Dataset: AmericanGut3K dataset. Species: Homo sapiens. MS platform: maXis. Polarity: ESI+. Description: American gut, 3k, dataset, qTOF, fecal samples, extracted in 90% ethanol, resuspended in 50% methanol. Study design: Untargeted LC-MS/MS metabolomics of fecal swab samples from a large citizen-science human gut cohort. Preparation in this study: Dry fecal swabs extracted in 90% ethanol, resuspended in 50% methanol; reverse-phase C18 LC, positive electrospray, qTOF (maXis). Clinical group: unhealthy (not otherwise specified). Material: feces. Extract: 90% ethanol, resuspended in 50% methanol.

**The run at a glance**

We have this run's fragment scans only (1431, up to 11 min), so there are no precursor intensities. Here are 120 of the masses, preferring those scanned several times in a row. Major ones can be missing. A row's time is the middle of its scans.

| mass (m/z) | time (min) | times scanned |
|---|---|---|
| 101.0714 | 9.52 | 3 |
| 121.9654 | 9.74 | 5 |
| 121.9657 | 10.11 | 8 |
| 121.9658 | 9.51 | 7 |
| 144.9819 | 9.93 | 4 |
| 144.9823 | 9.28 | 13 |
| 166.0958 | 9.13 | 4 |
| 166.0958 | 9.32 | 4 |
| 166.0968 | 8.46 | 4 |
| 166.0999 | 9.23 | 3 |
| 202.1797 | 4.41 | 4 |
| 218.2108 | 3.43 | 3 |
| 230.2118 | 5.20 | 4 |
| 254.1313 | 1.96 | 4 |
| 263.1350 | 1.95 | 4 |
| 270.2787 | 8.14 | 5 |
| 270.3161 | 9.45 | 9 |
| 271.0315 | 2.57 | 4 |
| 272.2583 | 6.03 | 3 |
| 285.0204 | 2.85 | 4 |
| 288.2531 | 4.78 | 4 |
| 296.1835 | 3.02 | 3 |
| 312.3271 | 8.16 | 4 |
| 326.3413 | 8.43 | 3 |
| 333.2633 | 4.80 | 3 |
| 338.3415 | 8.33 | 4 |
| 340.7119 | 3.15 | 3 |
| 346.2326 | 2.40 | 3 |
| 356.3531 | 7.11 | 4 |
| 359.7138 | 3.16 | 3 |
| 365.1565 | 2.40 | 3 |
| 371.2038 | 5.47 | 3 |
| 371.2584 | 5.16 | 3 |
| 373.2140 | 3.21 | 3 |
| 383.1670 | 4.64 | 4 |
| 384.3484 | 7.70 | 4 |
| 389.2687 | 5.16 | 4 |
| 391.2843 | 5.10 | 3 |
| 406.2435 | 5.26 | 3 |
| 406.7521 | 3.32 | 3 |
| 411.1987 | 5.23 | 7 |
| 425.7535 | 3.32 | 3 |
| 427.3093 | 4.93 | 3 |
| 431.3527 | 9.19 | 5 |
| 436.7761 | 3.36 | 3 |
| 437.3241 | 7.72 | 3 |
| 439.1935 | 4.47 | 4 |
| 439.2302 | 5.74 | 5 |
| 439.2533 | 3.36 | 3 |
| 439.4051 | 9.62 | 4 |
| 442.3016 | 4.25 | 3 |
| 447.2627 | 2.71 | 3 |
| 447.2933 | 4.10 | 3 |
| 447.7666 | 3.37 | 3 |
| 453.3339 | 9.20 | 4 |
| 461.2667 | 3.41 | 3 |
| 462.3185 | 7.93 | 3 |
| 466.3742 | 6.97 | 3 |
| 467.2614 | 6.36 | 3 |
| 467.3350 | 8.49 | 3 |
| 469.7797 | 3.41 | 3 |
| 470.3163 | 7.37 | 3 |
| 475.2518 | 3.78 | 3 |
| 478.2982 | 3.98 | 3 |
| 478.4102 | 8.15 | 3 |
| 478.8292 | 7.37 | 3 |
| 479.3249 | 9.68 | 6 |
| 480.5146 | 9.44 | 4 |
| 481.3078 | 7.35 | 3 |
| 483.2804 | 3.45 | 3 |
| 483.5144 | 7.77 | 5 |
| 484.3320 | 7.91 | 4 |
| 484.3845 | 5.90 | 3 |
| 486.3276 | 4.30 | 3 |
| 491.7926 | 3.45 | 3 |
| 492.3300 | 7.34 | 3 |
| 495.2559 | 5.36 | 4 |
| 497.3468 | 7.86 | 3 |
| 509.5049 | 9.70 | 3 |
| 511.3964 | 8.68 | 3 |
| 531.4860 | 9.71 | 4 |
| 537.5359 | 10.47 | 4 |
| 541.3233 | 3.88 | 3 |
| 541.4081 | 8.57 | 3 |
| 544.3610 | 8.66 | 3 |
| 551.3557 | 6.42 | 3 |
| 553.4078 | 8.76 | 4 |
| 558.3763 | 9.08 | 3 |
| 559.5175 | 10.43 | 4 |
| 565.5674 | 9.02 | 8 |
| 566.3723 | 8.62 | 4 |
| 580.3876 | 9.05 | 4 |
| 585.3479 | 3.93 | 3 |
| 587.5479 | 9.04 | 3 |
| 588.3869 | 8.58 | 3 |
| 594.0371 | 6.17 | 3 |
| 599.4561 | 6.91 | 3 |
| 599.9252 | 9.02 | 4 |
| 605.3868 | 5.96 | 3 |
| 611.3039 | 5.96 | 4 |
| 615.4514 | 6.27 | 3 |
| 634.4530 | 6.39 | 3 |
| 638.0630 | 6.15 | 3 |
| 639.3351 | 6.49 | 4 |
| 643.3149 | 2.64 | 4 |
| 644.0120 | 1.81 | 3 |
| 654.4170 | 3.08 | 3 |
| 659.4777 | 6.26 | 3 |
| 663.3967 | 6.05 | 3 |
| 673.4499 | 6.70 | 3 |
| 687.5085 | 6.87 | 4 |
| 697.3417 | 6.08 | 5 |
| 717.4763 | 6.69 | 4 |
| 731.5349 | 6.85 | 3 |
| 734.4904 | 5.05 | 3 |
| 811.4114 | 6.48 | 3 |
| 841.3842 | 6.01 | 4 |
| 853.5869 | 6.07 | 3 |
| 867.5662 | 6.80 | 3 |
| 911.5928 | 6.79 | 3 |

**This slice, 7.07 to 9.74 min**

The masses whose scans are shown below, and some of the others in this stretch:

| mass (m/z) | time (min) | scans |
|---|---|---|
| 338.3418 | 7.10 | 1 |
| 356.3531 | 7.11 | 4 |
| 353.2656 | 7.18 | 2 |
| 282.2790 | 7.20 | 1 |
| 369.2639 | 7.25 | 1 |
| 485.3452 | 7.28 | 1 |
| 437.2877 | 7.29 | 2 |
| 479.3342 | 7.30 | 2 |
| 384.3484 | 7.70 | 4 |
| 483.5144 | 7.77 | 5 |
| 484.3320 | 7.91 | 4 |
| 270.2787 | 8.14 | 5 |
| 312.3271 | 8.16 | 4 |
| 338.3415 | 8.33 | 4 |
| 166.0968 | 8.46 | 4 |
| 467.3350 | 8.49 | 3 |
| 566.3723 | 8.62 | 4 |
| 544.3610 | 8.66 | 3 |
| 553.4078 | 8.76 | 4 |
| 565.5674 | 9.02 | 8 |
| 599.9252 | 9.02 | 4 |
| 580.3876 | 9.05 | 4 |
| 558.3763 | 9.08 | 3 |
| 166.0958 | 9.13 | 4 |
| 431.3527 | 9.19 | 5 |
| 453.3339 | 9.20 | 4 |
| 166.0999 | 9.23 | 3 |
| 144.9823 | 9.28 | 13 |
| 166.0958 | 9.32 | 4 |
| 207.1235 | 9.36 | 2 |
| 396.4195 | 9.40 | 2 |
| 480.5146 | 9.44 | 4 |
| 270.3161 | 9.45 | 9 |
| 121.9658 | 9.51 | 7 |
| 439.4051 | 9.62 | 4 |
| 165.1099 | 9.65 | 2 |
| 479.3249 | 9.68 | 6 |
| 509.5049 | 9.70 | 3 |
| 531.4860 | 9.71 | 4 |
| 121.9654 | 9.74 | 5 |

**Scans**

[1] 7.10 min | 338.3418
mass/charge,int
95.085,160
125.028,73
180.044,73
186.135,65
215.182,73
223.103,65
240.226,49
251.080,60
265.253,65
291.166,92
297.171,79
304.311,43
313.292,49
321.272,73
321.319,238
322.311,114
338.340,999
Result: Tentative composition C22H44NO+.

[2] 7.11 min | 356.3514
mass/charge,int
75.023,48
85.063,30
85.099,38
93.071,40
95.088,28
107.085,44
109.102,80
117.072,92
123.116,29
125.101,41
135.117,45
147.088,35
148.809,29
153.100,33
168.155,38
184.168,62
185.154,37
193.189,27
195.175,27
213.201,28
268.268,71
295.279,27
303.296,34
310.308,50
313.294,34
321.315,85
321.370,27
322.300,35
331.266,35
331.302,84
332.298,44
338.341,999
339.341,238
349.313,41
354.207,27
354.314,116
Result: C22H46NO2+; most likely C22H45NO2 as [M+H]+. No structure assigned. (p = 0.80).
Peaks: 107.085 C8H11+; 109.102 C8H13+; 135.117 C10H15+; 321.315 C22H41O+ (loss of H2O + NH3); 338.341 C22H44NO+ (loss of H2O)

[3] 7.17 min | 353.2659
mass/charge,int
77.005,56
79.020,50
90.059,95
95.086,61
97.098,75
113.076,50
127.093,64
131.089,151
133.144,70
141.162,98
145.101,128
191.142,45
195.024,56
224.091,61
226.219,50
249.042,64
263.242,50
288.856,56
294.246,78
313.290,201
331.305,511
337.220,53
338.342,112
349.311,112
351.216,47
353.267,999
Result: Ion formula C19H38NaO4+; adduct and structure open. This ion alone may not settle the call.

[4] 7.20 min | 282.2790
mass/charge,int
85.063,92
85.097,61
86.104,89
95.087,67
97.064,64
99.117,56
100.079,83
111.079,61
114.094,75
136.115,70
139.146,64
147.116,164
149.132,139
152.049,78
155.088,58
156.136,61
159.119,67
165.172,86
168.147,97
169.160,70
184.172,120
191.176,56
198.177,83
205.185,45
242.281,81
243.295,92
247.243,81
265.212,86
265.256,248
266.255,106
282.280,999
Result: Tentative composition C18H36NO+.

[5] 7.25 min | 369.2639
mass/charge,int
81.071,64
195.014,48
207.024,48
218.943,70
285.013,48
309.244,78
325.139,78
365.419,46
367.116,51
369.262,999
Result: Tentative composition C21H37O5+.

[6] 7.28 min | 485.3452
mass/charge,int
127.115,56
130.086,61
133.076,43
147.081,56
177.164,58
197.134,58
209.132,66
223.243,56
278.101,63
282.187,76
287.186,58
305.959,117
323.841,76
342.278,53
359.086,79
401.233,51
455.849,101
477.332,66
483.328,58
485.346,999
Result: Tentative composition C27H49O7+. A better scan would help confirm this.

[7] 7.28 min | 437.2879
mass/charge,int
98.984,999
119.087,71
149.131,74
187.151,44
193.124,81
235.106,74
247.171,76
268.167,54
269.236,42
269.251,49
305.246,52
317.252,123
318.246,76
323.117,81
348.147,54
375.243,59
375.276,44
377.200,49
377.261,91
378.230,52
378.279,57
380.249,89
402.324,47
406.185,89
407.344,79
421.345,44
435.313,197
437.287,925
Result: Tentative composition C25H41O6+. A better scan would help confirm this. Much of the strong signal is not assigned to this ion.

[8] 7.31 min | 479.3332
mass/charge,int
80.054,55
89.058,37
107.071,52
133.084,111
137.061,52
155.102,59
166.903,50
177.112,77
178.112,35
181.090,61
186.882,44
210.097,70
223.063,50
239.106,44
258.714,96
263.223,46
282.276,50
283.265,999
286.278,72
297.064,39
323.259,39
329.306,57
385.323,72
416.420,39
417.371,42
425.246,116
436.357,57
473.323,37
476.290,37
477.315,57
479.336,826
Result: Tentative composition C28H47O6+. A better scan would help confirm this.

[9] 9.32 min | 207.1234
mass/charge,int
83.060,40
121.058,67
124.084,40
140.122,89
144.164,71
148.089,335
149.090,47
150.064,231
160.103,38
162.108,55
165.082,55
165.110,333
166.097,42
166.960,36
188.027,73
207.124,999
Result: Tentative composition C10H15N4O+.

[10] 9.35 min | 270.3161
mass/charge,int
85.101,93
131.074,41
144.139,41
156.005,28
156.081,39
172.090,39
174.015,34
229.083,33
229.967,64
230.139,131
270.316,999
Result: Tentative composition C18H40N+.

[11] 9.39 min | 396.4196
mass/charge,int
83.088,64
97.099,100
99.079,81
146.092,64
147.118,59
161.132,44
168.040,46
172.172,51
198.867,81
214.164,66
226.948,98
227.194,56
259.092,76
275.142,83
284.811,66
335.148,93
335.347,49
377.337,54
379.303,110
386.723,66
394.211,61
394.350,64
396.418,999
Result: Tentative composition C26H54NO+. A better scan would help confirm this.

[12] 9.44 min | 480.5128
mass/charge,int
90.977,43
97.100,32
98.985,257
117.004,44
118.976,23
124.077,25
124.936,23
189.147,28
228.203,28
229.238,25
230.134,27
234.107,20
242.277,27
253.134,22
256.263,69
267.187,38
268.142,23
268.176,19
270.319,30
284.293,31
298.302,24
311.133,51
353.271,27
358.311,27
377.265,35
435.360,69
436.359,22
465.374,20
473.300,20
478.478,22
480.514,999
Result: Tentative composition C32H66NO+. A better scan would help confirm this.

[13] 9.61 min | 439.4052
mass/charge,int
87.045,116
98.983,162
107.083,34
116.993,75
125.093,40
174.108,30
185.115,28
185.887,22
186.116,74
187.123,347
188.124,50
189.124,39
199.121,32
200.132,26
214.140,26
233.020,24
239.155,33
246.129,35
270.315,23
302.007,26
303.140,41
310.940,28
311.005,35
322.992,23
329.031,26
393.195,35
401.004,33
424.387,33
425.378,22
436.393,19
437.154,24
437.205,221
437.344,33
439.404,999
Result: Tentative composition C30H51N2+.

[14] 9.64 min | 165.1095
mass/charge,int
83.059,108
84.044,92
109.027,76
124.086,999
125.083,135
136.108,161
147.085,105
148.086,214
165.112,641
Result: No confident formula. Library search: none.

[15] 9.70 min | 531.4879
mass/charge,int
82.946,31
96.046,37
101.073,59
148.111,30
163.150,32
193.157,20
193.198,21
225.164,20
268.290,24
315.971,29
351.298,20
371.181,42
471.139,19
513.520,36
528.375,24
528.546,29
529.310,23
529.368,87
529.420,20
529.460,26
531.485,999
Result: Tentative composition C32H64N2NaO2+. This ion alone may not settle the call.

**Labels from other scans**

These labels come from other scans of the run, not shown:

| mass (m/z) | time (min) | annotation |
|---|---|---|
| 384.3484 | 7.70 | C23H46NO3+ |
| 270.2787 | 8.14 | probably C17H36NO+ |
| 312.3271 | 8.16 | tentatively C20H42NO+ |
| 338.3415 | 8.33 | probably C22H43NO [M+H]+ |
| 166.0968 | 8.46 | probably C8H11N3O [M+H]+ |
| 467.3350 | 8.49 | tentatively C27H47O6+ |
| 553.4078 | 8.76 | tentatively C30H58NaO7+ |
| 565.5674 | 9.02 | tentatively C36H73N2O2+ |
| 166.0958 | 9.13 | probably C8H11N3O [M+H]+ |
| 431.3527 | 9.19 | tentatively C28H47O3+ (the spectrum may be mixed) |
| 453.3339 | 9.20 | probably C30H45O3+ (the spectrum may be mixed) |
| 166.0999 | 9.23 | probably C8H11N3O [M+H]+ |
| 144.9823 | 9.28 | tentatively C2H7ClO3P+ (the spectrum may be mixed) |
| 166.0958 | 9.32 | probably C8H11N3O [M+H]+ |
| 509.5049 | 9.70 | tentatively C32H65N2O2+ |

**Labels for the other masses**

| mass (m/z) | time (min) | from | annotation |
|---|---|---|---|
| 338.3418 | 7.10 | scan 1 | tentatively C22H44NO+ |
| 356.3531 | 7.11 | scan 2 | probably C22H45NO2 [M+H]+ |
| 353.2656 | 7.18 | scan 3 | probably C19H38NaO4+ |
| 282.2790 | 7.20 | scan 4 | tentatively C18H36NO+ |
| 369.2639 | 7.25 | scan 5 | tentatively C21H37O5+ |
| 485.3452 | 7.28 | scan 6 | tentatively C27H49O7+ |
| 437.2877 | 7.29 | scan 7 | tentatively C25H41O6+ (the spectrum may be mixed) |
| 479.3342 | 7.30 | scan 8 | tentatively C28H47O6+ |
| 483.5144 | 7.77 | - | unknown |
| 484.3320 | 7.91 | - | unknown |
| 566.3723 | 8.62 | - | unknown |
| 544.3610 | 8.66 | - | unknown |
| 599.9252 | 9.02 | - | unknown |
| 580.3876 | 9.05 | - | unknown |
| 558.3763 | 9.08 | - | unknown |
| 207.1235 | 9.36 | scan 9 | tentatively C10H15N4O+ |
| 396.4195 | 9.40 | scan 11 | tentatively C26H54NO+ |
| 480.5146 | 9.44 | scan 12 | tentatively C32H66NO+ |
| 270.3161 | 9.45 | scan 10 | tentatively C18H40N+ |
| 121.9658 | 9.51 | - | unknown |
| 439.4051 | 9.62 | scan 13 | tentatively C30H51N2+ |
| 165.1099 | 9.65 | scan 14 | unknown |
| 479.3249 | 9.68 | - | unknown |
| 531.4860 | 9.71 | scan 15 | tentatively C32H64N2NaO2+ |
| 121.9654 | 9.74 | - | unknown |